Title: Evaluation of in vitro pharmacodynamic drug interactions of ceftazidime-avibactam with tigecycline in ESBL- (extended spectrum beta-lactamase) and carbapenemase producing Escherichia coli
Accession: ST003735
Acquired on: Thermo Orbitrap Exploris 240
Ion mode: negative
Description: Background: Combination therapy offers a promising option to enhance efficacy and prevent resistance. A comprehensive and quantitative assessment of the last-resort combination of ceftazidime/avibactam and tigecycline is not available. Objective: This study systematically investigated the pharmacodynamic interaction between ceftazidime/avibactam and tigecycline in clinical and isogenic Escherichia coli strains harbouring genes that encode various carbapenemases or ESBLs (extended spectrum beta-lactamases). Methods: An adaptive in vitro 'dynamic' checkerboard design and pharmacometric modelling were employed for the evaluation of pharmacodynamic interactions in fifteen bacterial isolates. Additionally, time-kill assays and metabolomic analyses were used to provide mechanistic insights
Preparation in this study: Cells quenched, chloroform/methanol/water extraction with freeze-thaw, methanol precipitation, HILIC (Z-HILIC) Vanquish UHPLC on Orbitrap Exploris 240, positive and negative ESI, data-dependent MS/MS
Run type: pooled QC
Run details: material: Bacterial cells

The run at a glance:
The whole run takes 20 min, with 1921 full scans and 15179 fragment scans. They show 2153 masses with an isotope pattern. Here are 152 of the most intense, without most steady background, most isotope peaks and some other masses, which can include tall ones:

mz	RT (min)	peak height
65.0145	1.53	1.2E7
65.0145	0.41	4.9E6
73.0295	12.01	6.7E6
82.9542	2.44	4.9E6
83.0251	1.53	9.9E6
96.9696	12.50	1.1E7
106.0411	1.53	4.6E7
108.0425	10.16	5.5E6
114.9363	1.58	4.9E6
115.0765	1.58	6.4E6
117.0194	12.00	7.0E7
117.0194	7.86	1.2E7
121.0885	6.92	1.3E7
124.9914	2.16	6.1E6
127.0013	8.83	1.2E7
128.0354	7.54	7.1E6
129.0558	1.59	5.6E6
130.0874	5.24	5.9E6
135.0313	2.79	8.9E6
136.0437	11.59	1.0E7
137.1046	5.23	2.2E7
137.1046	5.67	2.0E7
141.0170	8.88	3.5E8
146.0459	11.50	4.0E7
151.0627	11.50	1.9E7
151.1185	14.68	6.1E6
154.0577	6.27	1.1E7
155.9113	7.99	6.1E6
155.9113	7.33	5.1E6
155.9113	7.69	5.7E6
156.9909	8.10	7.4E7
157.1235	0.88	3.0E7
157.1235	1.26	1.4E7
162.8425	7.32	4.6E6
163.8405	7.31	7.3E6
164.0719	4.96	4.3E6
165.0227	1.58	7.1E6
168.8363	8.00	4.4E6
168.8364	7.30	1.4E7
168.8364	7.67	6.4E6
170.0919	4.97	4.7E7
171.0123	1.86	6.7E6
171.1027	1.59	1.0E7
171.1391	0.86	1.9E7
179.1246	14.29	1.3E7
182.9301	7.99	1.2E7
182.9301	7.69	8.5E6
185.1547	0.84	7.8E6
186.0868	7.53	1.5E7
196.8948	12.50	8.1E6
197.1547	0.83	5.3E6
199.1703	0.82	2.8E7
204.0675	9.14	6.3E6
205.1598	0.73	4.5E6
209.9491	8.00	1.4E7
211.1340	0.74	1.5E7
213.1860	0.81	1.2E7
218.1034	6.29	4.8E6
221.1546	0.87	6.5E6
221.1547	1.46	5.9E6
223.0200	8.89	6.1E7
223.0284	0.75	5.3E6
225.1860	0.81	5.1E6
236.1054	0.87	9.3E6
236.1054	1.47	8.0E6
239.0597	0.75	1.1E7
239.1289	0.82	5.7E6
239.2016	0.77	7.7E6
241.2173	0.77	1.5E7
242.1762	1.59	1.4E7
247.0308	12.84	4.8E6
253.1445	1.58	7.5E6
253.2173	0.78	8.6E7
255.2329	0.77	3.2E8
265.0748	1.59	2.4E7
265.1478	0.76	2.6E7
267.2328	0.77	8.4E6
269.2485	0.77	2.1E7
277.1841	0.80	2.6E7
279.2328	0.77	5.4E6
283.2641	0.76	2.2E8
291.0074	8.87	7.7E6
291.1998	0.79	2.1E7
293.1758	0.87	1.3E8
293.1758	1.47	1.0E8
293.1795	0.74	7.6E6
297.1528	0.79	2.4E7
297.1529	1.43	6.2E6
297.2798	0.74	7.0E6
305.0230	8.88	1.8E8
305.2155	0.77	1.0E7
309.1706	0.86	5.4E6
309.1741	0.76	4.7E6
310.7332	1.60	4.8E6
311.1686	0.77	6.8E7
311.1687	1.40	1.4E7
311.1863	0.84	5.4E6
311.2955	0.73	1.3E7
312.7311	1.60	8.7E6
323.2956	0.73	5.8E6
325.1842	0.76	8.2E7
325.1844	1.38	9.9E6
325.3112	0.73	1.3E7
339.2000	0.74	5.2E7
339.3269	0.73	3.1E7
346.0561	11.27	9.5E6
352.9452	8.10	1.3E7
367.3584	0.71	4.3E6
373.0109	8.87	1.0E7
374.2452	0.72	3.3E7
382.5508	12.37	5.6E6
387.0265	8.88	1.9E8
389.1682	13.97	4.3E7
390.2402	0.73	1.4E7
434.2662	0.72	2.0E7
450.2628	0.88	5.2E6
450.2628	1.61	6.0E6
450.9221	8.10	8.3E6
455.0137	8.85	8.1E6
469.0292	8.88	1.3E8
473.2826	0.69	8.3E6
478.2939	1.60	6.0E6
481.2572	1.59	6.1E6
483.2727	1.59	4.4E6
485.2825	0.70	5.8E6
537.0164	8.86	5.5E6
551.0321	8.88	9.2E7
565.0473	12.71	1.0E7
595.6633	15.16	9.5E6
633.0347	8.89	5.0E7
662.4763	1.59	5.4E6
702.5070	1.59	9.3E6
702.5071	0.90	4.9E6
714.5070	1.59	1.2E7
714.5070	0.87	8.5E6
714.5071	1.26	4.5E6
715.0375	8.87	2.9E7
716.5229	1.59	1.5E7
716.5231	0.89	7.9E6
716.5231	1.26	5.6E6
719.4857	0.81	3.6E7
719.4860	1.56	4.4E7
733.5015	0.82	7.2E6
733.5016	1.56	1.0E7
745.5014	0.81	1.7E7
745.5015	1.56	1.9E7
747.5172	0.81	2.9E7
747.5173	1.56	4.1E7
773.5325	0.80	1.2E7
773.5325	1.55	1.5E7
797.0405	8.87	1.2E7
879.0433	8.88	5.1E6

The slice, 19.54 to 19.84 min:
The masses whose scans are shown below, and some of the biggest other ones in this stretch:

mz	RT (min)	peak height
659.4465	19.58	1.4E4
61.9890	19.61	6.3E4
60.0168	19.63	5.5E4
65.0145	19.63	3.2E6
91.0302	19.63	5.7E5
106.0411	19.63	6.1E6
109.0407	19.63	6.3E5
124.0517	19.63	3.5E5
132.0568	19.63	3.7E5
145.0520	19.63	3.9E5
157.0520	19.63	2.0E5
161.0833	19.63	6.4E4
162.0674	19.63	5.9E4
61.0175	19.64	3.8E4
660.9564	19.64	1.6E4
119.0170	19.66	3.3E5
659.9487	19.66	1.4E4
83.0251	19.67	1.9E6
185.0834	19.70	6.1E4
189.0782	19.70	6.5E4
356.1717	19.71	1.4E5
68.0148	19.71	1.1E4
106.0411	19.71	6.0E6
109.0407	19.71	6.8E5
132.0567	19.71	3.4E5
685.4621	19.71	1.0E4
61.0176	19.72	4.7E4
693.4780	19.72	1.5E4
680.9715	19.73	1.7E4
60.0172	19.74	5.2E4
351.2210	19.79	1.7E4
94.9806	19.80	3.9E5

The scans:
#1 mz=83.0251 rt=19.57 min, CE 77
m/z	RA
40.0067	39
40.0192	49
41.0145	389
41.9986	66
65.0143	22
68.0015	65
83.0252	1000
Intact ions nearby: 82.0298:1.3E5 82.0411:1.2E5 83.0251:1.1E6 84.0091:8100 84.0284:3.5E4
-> C3H3N2O-; most likely C3H4N2O as [M-H]-. No structure assigned.
Peak formulas, by exact mass:
  83.0252 C3H3N2O- precursor
  68.0015 C2N2O-•
  65.0143 C3HN2-
  41.9986 CNO-
  40.0192 C2H2N-
Chance of each structure for C3H4N2O [M-H]-:
  0.31 N-cyanoacetamide, CC(=O)NC#N
  0.69 something else

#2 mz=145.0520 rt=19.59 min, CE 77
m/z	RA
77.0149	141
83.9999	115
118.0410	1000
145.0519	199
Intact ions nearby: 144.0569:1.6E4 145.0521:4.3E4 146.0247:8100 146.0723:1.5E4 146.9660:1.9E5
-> Composition C7H5N4-; not identified further.
Peak formulas, by exact mass:
  145.0519 C7H5N4- precursor
  118.0410 C6H4N3-
  77.0149 C4HN2-

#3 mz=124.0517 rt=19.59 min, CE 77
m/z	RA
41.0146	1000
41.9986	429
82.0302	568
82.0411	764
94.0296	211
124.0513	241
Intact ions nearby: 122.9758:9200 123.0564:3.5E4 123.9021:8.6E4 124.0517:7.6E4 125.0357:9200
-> C5H6N3O-; most likely C5H7N3O as [M-H]-. No structure assigned.
Peak formulas, by exact mass:
  124.0513 C5H6N3O- precursor
  82.0411 C3H4N3-
  82.0302 C4H4NO-
  41.9986 CNO-
Chance of each structure for C5H7N3O [M-H]-:
  0.06 CC1=NC(=N)NC(=O)C1 (in silico)
  0.04 6-amino-2-imino-3H-pyridin-4-ol, N=C1CC(O)=CC(N)=N1
  0.90 something else

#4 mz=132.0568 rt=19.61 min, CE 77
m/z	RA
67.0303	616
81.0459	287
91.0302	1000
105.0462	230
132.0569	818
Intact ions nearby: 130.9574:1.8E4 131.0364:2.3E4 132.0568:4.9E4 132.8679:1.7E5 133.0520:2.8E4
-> C7H6N3-; most likely C7H7N3 as [M-H]-. No structure assigned.
Peak formulas, by exact mass:
  132.0569 C7H6N3- precursor
  105.0462 C6H5N2-
  91.0302 C5H3N2-
  67.0303 C3H3N2-
Chance of each structure for C7H7N3 [M-H]-:
  0.09 imidazo[1,2-a]pyridin-5-amine, Nc1cccc2nccn12
  0.08 1-(1H-pyrrol-2-yl)imidazole, c1c[nH]c(-n2ccnc2)c1
  0.03 1-(1H-pyrrol-3-yl)imidazole, c1cn(-c2cc[nH]c2)cn1
  0.80 something else

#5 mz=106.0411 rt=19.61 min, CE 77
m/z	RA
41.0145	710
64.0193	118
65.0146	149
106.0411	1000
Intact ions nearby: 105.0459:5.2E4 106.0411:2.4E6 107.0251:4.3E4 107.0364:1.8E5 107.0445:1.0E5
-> C5H4N3-; most likely C5H5N3 as [M-H]-. No structure assigned.
Peak formulas, by exact mass:
  106.0411 C5H4N3- precursor
  65.0146 C3HN2-
  64.0193 C4H2N-
Chance of each structure for C5H5N3 [M-H]-:
  0.10 5-ethynyl-1H-imidazol-2-amine, C#Cc1cnc(N)[nH]1
  0.04 CC(CC#N)=NC#N (in silico)
  0.86 something else

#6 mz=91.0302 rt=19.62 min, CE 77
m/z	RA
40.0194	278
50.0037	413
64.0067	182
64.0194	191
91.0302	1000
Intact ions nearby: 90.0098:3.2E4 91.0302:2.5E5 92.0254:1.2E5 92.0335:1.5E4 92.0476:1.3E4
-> Composition C5H3N2-; not identified further.
Peak formulas, by exact mass:
  91.0302 C5H3N2- precursor
  64.0194 C4H2N-
  64.0067 C3N2-•
  50.0037 C3N-

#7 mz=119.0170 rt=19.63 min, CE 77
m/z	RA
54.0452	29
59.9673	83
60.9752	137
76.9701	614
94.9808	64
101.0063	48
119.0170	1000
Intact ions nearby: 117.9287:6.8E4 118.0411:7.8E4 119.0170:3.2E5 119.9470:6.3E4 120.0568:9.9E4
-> Best ion formula, uncertain: C4H7O2S-. Class: Sulfonyls.
Peak formulas, by exact mass:
  119.0170 C4H7O2S- precursor
  101.0063 C4H5OS-
  76.9701 CHO2S-
  60.9752 CHOS-

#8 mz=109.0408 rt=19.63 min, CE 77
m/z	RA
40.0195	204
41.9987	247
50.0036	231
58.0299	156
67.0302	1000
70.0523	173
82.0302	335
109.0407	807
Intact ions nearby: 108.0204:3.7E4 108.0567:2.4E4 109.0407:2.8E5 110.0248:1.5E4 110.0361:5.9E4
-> C5H5N2O-; most likely C5H6N2O as [M-H]-. No structure assigned.
Peak formulas, by exact mass:
  109.0407 C5H5N2O- precursor
  82.0302 C4H4NO-
  67.0302 C3H3N2-
  50.0036 C3N-
  41.9987 CNO-
  40.0195 C2H2N-
Chance of each structure for C5H6N2O [M-H]-:
  0.30 N-[(Z)-2-cyanoethenyl]acetamide, CC(=O)NC=CC#N
  0.08 N-(1-cyanoethenyl)acetamide, C=C(C#N)NC(C)=O
  0.62 something else

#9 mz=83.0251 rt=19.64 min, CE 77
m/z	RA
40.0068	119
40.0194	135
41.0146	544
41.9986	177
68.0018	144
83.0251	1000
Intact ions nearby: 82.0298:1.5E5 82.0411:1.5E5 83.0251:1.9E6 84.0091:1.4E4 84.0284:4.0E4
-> Composition C3H3N2O-; not identified further.
Peak formulas, by exact mass:
  83.0251 C3H3N2O- precursor
  68.0018 C2N2O-•
  41.9986 CNO-
  40.0194 C2H2N-

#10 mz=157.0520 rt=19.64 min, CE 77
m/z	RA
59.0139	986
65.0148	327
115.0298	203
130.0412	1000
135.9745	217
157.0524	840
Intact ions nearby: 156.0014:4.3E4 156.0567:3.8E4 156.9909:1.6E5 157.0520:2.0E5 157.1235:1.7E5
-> C8H5N4-; most likely C8H6N4 as [M-H]-. No structure assigned.
Peak formulas, by exact mass:
  157.0524 C8H5N4- precursor
  130.0412 C7H4N3-
  65.0148 C3HN2-
Chance of each structure for C8H6N4 [M-H]-:
  0.06 [3-(cyanoamino)phenyl]cyanamide, N#CNc1cccc(NC#N)c1
  0.06 [2-(cyanoamino)phenyl]cyanamide, N#CNc1ccccc1NC#N
  0.05 quinoxaline-2,3-diimine, N=C1N=c2ccccc2=NC1=N
  0.04 [4-(cyanoamino)phenyl]cyanamide, N#CNc1ccc(NC#N)cc1
  0.79 something else

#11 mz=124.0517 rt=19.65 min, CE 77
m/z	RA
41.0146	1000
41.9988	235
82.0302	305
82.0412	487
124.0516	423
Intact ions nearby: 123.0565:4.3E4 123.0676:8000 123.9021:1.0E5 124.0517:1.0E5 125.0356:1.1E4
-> Composition C5H6N3O-; not identified further.
Peak formulas, by exact mass:
  124.0516 C5H6N3O- precursor
  82.0412 C3H4N3-
  82.0302 C4H4NO-
  41.9988 CNO-

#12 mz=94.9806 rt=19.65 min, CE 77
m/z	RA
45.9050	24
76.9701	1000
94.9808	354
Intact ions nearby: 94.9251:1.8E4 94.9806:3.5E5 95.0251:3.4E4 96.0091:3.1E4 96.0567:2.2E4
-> Composition CH3O3S-; not identified further. A better scan would help confirm this.
Peak formulas, by exact mass:
  94.9808 CH3O3S- precursor
  76.9701 CHO2S-
Chance of each structure for CH4O3S [M-H]-:
  0.15 Methanesulfonic acid, CS(=O)(=O)O
  0.03 C=S(=O)(O)O
  0.82 something else

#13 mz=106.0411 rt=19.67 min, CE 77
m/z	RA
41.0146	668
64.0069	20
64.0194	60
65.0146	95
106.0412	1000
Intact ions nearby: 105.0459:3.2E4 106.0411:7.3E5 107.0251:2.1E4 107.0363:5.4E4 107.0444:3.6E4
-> Composition C5H4N3-; not identified further.
Peak formulas, by exact mass:
  106.0412 C5H4N3- precursor
  65.0146 C3HN2-
  64.0194 C4H2N-

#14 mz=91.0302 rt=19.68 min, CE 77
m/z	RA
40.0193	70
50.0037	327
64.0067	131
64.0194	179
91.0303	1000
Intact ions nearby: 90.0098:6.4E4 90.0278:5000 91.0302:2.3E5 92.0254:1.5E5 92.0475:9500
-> Composition C5H3N2-; not identified further.
Peak formulas, by exact mass:
  91.0303 C5H3N2- precursor
  64.0194 C4H2N-
  64.0067 C3N2-•
  50.0037 C3N-

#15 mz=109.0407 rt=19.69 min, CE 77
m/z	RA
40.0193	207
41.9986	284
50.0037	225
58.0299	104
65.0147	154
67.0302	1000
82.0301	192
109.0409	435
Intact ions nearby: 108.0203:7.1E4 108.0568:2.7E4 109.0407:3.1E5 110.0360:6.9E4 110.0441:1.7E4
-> C5H5N2O-; most likely C5H6N2O as [M-H]-. No structure assigned.
Peak formulas, by exact mass:
  109.0409 C5H5N2O- precursor
  82.0301 C4H4NO-
  67.0302 C3H3N2-
  65.0147 C3HN2-
  50.0037 C3N-
  41.9986 CNO-
  40.0193 C2H2N-
Chance of each structure for C5H6N2O [M-H]-:
  0.30 N-[(Z)-2-cyanoethenyl]acetamide, CC(=O)NC=CC#N
  0.08 N-(1-cyanoethenyl)acetamide, C=C(C#N)NC(C)=O
  0.62 something else

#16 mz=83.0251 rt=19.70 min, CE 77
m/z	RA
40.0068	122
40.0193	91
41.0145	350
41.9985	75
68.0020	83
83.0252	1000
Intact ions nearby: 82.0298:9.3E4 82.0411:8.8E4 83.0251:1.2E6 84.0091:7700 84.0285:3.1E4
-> Composition C3H3N2O-; not identified further.
Peak formulas, by exact mass:
  83.0252 C3H3N2O- precursor
  68.0020 C2N2O-•
  41.9985 CNO-
  40.0193 C2H2N-

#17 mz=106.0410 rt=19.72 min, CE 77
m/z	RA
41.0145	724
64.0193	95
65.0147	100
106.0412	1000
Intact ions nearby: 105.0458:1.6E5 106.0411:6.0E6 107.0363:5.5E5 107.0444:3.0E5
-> Composition C5H4N3-; not identified further.
Peak formulas, by exact mass:
  106.0412 C5H4N3- precursor
  65.0147 C3HN2-
  64.0193 C4H2N-

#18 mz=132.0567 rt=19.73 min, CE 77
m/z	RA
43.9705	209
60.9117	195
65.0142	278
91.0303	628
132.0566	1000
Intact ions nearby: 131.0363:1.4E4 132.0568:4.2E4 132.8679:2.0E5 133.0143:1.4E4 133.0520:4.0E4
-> C7H6N3-; most likely C7H7N3 as [M-H]-. No structure assigned.
Peak formulas, by exact mass:
  132.0566 C7H6N3- precursor
  91.0303 C5H3N2-
  65.0142 C3HN2-
Chance of each structure for C7H7N3 [M-H]-:
  0.14 3H-pyrrolizine-1,2-diimine, N=C1Cn2cccc2C1=N
  0.05 2-amino-6-methylpyridine-3-carbonitrile, Cc1ccc(C#N)c(N)n1
  0.81 something else

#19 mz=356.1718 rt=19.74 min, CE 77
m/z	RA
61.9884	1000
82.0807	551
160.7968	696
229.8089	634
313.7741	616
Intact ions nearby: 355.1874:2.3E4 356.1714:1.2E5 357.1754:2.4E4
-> Best ion formula, uncertain: C17H26NO7-. Some main peaks are unassigned, so the spectrum may be mixed.

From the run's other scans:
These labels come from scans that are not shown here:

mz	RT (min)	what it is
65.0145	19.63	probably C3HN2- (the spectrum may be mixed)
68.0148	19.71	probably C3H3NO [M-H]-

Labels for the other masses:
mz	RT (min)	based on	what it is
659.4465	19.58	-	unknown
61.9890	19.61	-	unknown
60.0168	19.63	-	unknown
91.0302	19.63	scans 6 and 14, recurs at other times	C5H3N2- (perhaps background, or a peak's tail)
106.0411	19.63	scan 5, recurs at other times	probably C5H5N3 [M-H]- (perhaps background, or a peak's tail)
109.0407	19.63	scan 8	probably C5H6N2O [M-H]-
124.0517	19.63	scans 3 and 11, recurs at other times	probably C5H7N3O [M-H]- (perhaps background, or a peak's tail)
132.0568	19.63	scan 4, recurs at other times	probably C7H7N3 [M-H]- (perhaps background, or a peak's tail)
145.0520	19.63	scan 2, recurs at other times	C7H5N4- (perhaps background, or a peak's tail)
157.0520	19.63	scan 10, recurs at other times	probably C8H6N4 [M-H]- (perhaps background, or a peak's tail)
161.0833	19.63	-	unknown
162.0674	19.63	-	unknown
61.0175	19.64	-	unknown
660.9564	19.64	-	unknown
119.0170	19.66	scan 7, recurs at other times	tentatively C4H7O2S- (perhaps background, or a peak's tail)
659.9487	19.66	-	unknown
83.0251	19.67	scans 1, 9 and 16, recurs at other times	probably C3H4N2O [M-H]- (perhaps background, or a peak's tail)
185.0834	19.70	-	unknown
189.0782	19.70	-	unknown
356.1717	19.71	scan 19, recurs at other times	tentatively C17H26NO7- (the spectrum may be mixed) (perhaps background, or a peak's tail)
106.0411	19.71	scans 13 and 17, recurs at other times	C5H4N3- (perhaps background, or a peak's tail)
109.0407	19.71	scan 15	probably C5H6N2O [M-H]-
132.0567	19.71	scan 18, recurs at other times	probably C7H7N3 [M-H]- (perhaps background, or a peak's tail)
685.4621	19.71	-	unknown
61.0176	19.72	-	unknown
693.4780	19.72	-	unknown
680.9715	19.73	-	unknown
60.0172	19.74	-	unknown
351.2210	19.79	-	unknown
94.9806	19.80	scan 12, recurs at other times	probably CH3O3S- (perhaps background, or a peak's tail)